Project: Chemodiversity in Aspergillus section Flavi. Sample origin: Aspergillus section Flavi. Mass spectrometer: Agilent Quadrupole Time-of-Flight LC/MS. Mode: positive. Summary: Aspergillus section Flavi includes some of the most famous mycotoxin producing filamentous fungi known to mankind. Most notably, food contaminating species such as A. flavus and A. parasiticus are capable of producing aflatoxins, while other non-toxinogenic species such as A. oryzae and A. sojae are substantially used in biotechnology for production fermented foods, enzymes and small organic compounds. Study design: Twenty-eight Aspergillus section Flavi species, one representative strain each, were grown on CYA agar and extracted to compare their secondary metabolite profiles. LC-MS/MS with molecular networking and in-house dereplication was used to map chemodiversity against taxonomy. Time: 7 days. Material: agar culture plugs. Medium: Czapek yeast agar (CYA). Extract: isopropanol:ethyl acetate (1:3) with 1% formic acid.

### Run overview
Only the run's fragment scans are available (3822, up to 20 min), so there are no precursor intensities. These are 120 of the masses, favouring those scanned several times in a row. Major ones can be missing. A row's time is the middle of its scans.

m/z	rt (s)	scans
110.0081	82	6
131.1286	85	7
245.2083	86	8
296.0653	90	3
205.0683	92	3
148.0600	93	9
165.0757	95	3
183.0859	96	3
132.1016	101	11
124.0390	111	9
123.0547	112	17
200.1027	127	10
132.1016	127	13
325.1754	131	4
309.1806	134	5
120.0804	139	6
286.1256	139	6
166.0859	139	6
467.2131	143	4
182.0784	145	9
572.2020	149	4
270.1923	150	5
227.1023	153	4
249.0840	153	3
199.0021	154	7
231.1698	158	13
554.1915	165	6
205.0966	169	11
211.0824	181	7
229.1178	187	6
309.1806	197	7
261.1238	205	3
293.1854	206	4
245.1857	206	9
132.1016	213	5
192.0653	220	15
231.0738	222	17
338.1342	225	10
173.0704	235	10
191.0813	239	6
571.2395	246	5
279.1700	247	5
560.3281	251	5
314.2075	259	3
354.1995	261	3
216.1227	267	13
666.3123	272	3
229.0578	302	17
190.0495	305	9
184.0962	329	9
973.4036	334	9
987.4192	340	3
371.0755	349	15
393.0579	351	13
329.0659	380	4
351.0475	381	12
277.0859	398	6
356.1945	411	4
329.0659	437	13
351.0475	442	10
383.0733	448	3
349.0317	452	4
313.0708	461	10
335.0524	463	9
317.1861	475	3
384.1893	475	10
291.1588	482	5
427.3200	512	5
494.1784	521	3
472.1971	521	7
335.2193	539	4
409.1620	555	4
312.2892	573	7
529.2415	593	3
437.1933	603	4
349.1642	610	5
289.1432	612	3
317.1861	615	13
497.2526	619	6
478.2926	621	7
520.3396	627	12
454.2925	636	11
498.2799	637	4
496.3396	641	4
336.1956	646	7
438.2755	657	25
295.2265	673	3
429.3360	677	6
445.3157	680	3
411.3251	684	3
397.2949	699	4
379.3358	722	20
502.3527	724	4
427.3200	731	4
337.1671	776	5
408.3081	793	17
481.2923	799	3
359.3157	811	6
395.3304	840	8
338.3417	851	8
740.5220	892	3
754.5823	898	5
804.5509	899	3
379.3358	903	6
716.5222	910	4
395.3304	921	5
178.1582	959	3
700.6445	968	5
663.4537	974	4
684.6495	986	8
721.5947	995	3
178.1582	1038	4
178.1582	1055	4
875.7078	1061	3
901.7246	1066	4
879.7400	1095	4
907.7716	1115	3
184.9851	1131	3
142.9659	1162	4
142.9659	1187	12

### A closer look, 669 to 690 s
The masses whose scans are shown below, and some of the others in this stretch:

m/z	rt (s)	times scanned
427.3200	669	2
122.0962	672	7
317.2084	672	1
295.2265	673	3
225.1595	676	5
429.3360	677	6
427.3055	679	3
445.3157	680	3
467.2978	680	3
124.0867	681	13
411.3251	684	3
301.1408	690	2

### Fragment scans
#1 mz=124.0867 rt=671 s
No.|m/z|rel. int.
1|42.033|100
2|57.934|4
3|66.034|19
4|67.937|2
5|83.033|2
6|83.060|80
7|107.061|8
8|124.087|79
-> Ion formula C6H10N3+; adduct and structure open. (p = 1.00).
Fragment ions: 42.033 = C2H4N+ (C4H6N2 lost); 66.034 = C4H4N+ (C2H6N2 lost); 83.060 = C4H7N2+ (C2H3N lost); 107.061 = C6H7N2+ (NH3 lost); 124.087 = C6H10N3+ (precursor)

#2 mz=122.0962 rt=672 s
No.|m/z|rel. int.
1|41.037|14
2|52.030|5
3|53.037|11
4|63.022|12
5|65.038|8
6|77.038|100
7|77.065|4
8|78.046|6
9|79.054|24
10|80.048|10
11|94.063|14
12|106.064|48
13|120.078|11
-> C8H12N+; most likely C8H11N as [M+H]+. No structure assigned. (p = 0.96).
Ranked candidates for C8H11N [M+H]+: 28% 2,4,6-Trimethylpyridine, Cc1cc(C)nc(C)c1; 6% 2,3,6-trimethylpyridine, Cc1ccc(C)c(C)n1; 4% 2,3,5-Trimethylpyridine, Cc1cnc(C)c(C)c1; 62% other
Fragment ions: 53.037 = C4H5+ (C4H7N lost); 63.022 = C5H3+ (C3H9N lost); 65.038 = C5H5+ (C3H7N lost); 77.038 = C6H5+ (C2H7N lost); 79.054 = C6H7+ (C2H5N lost); 106.064 = C7H8N+ (CH4 lost)

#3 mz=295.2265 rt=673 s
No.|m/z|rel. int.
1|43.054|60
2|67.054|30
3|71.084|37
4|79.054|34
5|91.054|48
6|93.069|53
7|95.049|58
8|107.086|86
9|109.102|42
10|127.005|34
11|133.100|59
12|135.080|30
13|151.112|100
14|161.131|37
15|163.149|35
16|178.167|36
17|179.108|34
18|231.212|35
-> Ion formula C18H31O3+; adduct and structure open. (p = 1.00).
Fragment ions: 43.054 = C3H7+; 67.054 = C5H7+; 79.054 = C6H7+; 91.054 = C7H7+; 93.069 = C7H9+; 95.049 = C6H7O+; 107.086 = C8H11+; 109.102 = C8H13+; 135.080 = C9H11O+; 151.112 = C10H15O+; 161.131 = C12H17+; 163.149 = C12H19+

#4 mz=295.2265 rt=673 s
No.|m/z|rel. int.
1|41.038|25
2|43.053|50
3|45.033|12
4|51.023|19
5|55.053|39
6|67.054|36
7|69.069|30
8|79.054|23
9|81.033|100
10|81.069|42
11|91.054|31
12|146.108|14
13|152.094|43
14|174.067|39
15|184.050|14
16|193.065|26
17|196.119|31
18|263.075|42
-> Ion formula C18H31O3+; adduct and structure open. (p = 0.96).
Fragment ions: 41.038 = C3H5+; 45.033 = C2H5O+; 51.023 = C4H3+; 55.053 = C4H7+; 67.054 = C5H7+; 69.069 = C5H9+; 79.054 = C6H7+; 81.033 = C5H5O+; 81.069 = C6H9+; 91.054 = C7H7+; 146.108 = C11H14+•

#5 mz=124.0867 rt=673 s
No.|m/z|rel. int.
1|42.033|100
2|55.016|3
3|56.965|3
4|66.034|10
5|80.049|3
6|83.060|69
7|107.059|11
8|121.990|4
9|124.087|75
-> Ion formula C6H10N3+; adduct and structure open. (p = 1.00).
Fragment ions: 42.033 = C2H4N+ (C4H6N2 lost); 66.034 = C4H4N+ (C2H6N2 lost); 83.060 = C4H7N2+ (C2H3N lost); 124.087 = C6H10N3+ (precursor)

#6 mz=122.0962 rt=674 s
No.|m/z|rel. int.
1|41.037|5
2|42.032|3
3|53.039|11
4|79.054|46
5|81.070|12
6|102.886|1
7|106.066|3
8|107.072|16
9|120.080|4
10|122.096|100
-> C8H12N+; most likely C8H11N as [M+H]+. No structure assigned. (p = 0.98).
Ranked candidates for C8H11N [M+H]+: 48% 2,4,6-Trimethylpyridine, Cc1cc(C)nc(C)c1; 6% 2,3,6-trimethylpyridine, Cc1ccc(C)c(C)n1; 46% other
Fragment ions: 53.039 = C4H5+ (C4H7N lost); 79.054 = C6H7+ (C2H5N lost); 81.070 = C6H9+ (C2H3N lost); 106.066 = C7H8N+ (CH4 lost); 107.072 = C7H9N+•; 122.096 = C8H12N+ (precursor)

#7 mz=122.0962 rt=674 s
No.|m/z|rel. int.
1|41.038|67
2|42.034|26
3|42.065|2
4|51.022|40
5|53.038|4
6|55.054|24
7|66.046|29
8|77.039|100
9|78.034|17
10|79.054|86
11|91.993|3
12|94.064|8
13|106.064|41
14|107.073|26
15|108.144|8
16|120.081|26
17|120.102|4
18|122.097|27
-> C8H12N+; most likely C8H11N as [M+H]+. No structure assigned. (p = 0.97).
Ranked candidates for C8H11N [M+H]+: 28% 2,4,6-Trimethylpyridine, Cc1cc(C)nc(C)c1; 6% 2,3,6-trimethylpyridine, Cc1ccc(C)c(C)n1; 4% 2,3,5-Trimethylpyridine, Cc1cnc(C)c(C)c1; 62% other
Fragment ions: 41.038 = C3H5+ (C5H7N lost); 42.034 = C2H4N+ (C6H8 lost); 55.054 = C4H7+ (C4H5N lost); 77.039 = C6H5+ (C2H7N lost); 78.034 = C5H4N+ (C3H8 lost); 79.054 = C6H7+ (C2H5N lost); 106.064 = C7H8N+ (CH4 lost); 107.073 = C7H9N+•; 122.097 = C8H12N+ (precursor)

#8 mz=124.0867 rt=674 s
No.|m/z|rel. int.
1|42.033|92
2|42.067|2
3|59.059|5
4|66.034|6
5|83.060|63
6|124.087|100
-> Ion formula C6H10N3+; adduct and structure open. (p = 0.98).
Fragment ions: 42.033 = C2H4N+ (C4H6N2 lost); 59.059 = C2H7N2+ (C4H3N lost); 66.034 = C4H4N+ (C2H6N2 lost); 83.060 = C4H7N2+ (C2H3N lost); 124.087 = C6H10N3+ (precursor)

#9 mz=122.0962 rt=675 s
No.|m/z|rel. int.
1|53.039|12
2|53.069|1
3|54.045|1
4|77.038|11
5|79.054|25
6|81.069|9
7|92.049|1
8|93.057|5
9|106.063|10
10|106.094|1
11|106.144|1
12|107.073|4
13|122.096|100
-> Ion formula C8H12N+; adduct and structure open. (p = 1.00).
Fragment ions: 53.039 = C4H5+ (C4H7N lost); 77.038 = C6H5+ (C2H7N lost); 79.054 = C6H7+ (C2H5N lost); 81.069 = C6H9+ (C2H3N lost); 93.057 = C6H7N+•; 107.073 = C7H9N+•; 122.096 = C8H12N+ (precursor)

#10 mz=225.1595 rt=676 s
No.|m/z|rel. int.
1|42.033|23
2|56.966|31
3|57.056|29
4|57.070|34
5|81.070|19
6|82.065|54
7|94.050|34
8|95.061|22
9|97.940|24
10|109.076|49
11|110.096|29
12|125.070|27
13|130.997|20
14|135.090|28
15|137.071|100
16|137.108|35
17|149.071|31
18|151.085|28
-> Ion formula C12H21N2O2+; adduct and structure open. (p = 0.94).
Ranked candidates for C12H20N2O2 [M+H]+: 8% Deoxyneo-beta-hydroxyaspergillic acid, CC(C)Cc1ncc(CC(C)(C)O)[nH]c1=O; 4% Ochramide A, CC(C)Cc1cnc(C(O)C(C)C)c(=O)[nH]1; 88% other
Fragment ions: 42.033 = C2H4N+; 57.070 = C4H9+; 81.070 = C6H9+; 82.065 = C5H8N+; 95.061 = C5H7N2+; 109.076 = C6H9N2+; 110.096 = C7H12N+; 135.090 = C8H11N2+ (C4H10O2 lost); 137.071 = C7H9N2O+ (C5H12O lost); 137.108 = C8H13N2+ (C4H8O2 lost)

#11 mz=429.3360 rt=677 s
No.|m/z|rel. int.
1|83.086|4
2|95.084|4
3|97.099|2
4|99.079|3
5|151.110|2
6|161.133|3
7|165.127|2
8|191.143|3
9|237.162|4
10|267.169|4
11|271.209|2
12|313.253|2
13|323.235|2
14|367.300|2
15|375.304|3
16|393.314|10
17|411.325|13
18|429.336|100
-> Ion formula C28H45O3+; adduct and structure open. (p = 0.99).
Fragment ions: 83.086 = C6H11+; 99.079 = C6H11O+; 161.133 = C12H17+; 165.127 = C11H17O+; 191.143 = C13H19O+; 313.253 = C22H33O+; 367.300 = C26H39O+ (C2H6O2 lost); 375.304 = C28H39+ (3 H2O lost); 393.314 = C28H41O+ (2 H2O lost); 411.325 = C28H43O2+ (H2O lost); 429.336 = C28H45O3+ (precursor)

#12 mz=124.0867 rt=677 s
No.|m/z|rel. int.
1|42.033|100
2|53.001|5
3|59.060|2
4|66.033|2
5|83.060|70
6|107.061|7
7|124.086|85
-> Ion formula C6H10N3+; adduct and structure open. (p = 1.00).
Fragment ions: 42.033 = C2H4N+ (C4H6N2 lost); 83.060 = C4H7N2+ (C2H3N lost); 107.061 = C6H7N2+ (NH3 lost); 124.086 = C6H10N3+ (precursor)

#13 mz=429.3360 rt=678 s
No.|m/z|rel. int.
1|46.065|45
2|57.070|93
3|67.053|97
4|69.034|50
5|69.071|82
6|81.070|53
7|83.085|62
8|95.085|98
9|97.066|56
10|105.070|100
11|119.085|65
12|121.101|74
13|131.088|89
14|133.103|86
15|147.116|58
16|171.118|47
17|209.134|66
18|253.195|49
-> Ion formula C28H45O3+; adduct and structure open. (p = 1.00).
Fragment ions: 57.070 = C4H9+; 67.053 = C5H7+; 69.034 = C4H5O+; 69.071 = C5H9+; 81.070 = C6H9+; 83.085 = C6H11+; 95.085 = C7H11+; 97.066 = C6H9O+; 105.070 = C8H9+; 119.085 = C9H11+; 121.101 = C9H13+; 253.195 = C19H25+

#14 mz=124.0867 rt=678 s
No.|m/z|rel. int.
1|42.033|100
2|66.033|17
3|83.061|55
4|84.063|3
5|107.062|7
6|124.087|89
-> Ion formula C6H10N3+; adduct and structure open. (p = 1.00).
Fragment ions: 42.033 = C2H4N+ (C4H6N2 lost); 66.033 = C4H4N+ (C2H6N2 lost); 83.061 = C4H7N2+ (C2H3N lost); 124.087 = C6H10N3+ (precursor)

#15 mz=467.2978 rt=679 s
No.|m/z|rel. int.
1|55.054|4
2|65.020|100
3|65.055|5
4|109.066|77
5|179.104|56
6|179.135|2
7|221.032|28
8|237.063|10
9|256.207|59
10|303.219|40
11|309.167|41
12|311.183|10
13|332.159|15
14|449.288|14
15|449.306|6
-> Ion formula C24H44NaO7+; adduct and structure open. Another ion of the same compound would help confirm this.

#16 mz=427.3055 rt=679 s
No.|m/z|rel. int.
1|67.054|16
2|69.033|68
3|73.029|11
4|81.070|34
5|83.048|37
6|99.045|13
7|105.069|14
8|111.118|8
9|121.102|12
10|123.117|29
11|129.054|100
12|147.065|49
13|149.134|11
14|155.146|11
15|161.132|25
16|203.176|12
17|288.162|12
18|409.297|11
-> Tentative composition C24H43O6+. (p = 0.77).
Fragment ions: 67.054 = C5H7+; 69.033 = C4H5O+; 73.029 = C3H5O2+; 81.070 = C6H9+; 83.048 = C5H7O+; 121.102 = C9H13+; 123.117 = C9H15+; 129.054 = C6H9O3+; 147.065 = C6H11O4+; 161.132 = C12H17+

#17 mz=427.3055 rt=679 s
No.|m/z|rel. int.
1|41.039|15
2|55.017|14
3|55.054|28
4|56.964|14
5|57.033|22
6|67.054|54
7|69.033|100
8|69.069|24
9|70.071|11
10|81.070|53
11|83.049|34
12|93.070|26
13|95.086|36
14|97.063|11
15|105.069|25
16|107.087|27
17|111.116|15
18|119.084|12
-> Ion formula C24H43O6+; adduct and structure open. (p = 0.93).
Ranked candidates for C24H42O6 [M+H]+: 13% CCCCCC=CCC=CCCCCCCCC(=O)OCC(O)C1OCC(O)C1O; 4% CCCCCC=CCC=CCCCCCCCC(=O)OC(CO)C1OCC(O)C1O; 83% other
Fragment ions: 41.039 = C3H5+; 55.017 = C3H3O+; 55.054 = C4H7+; 57.033 = C3H5O+; 67.054 = C5H7+; 69.033 = C4H5O+; 69.069 = C5H9+; 81.070 = C6H9+; 83.049 = C5H7O+; 93.070 = C7H9+; 95.086 = C7H11+; 105.069 = C8H9+; 111.116 = C8H15+

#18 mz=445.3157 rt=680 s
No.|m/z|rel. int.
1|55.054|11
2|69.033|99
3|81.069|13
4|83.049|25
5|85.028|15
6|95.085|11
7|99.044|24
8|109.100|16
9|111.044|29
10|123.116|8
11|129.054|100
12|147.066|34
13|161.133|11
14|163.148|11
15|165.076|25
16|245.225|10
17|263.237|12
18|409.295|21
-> Ion formula C24H45O7+; adduct and structure open. (p = 0.91).
Fragment ions: 55.054 = C4H7+; 69.033 = C4H5O+; 81.069 = C6H9+; 83.049 = C5H7O+; 85.028 = C4H5O2+; 95.085 = C7H11+; 99.044 = C5H7O2+; 109.100 = C8H13+; 111.044 = C6H7O2+; 123.116 = C9H15+; 129.054 = C6H9O3+; 147.066 = C6H11O4+; 161.133 = C12H17+; 163.148 = C12H19+; 165.076 = C6H13O5+; 263.237 = C18H31O+; 409.295 = C24H41O5+ (2 H2O lost)

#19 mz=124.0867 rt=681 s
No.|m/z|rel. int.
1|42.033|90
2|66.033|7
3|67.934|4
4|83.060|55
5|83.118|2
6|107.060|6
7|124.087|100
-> Ion formula C6H10N3+; adduct and structure open. (p = 1.00).
Fragment ions: 42.033 = C2H4N+ (C4H6N2 lost); 66.033 = C4H4N+ (C2H6N2 lost); 83.060 = C4H7N2+ (C2H3N lost); 107.060 = C6H7N2+ (NH3 lost); 124.087 = C6H10N3+ (precursor)

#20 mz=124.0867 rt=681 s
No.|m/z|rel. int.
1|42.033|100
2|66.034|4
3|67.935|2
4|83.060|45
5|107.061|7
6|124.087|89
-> Ion formula C6H10N3+; adduct and structure open. (p = 1.00).
Fragment ions: 42.033 = C2H4N+ (C4H6N2 lost); 83.060 = C4H7N2+ (C2H3N lost); 107.061 = C6H7N2+ (NH3 lost); 124.087 = C6H10N3+ (precursor)

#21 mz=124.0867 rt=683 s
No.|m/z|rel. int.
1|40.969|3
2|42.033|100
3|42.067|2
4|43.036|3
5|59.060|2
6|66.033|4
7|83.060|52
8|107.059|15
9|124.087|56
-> Ion formula C6H10N3+; adduct and structure open. (p = 1.00).
Fragment ions: 42.033 = C2H4N+ (C4H6N2 lost); 83.060 = C4H7N2+ (C2H3N lost); 107.059 = C6H7N2+ (NH3 lost); 124.087 = C6H10N3+ (precursor)

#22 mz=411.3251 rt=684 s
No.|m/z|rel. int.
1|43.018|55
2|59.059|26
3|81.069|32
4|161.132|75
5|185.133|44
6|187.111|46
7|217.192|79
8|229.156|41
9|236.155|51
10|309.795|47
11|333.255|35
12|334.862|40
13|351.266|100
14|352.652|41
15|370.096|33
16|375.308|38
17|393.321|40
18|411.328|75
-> By mass alone: 161.132 C12H17+, 81.069 C6H9+, 43.018 C2H3O+. No confident formula. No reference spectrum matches.

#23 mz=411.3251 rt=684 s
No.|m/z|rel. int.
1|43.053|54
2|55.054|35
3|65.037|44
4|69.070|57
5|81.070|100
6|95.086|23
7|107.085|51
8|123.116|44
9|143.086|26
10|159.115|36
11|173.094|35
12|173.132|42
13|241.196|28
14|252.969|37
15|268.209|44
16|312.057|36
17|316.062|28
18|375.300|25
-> Ion formula C28H43O2+; adduct and structure open. (p = 0.97).
Fragment ions: 55.054 = C4H7+; 69.070 = C5H9+; 81.070 = C6H9+; 95.086 = C7H11+; 107.085 = C8H11+; 123.116 = C9H15+; 143.086 = C11H11+; 173.132 = C13H17+; 241.196 = C18H25+

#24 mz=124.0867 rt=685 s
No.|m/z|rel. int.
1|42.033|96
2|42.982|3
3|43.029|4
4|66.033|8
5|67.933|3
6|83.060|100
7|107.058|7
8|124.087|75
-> Ion formula C6H10N3+; adduct and structure open. (p = 1.00).
Fragment ions: 42.033 = C2H4N+ (C4H6N2 lost); 66.033 = C4H4N+ (C2H6N2 lost); 83.060 = C4H7N2+ (C2H3N lost); 124.087 = C6H10N3+ (precursor)

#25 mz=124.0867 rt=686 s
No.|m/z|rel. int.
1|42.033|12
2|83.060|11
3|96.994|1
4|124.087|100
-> Ion formula C6H10N3+; adduct and structure open. (p = 0.98).
Fragment ions: 42.033 = C2H4N+ (C4H6N2 lost); 83.060 = C4H7N2+ (C2H3N lost); 124.087 = C6H10N3+ (precursor)

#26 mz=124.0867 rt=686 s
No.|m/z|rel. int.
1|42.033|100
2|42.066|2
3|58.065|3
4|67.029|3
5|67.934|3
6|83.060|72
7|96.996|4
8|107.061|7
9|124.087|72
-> Ion formula C6H10N3+; adduct and structure open. (p = 1.00).
Fragment ions: 42.033 = C2H4N+ (C4H6N2 lost); 83.060 = C4H7N2+ (C2H3N lost); 107.061 = C6H7N2+ (NH3 lost); 124.087 = C6H10N3+ (precursor)

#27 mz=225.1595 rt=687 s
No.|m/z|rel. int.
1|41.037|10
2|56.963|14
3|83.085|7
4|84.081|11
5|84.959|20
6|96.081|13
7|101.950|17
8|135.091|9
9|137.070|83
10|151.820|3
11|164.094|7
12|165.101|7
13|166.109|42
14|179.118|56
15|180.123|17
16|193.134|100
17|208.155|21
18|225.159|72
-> Ion formula C12H21N2O2+; adduct and structure open. (p = 1.00).
Fragment ions: 83.085 = C6H11+; 84.081 = C5H10N+; 96.081 = C6H10N+; 135.091 = C8H11N2+ (C4H10O2 lost); 137.070 = C7H9N2O+ (C5H12O lost); 165.101 = C9H13N2O+ (C3H8O lost); 166.109 = C9H14N2O+•; 179.118 = C10H15N2O+ (C2H6O lost); 193.134 = C11H17N2O+ (CH4O lost); 225.159 = C12H21N2O2+ (precursor)

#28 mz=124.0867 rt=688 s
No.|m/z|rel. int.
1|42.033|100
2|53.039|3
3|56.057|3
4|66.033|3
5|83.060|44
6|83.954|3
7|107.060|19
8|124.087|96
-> Ion formula C6H10N3+; adduct and structure open. (p = 1.00).
Fragment ions: 42.033 = C2H4N+ (C4H6N2 lost); 83.060 = C4H7N2+ (C2H3N lost); 107.060 = C6H7N2+ (NH3 lost); 124.087 = C6H10N3+ (precursor)

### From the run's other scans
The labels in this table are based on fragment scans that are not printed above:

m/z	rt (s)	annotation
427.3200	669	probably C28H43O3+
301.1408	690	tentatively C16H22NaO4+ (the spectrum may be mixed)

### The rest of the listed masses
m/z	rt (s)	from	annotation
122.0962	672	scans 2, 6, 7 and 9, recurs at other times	probably C8H11N [M+H]+ (perhaps background, or a peak's tail)
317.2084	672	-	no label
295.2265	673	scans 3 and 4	C18H31O3+
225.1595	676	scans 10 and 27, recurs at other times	C12H21N2O2+ (perhaps background, or a peak's tail)
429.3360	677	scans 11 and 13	C28H45O3+
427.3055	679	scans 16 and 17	tentatively C24H43O6+
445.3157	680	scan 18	C24H45O7+
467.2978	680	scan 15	probably C24H44NaO7+
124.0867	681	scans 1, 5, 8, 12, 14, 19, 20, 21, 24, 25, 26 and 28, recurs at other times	C6H10N3+ (perhaps background, or a peak's tail)
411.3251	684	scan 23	C28H43O2+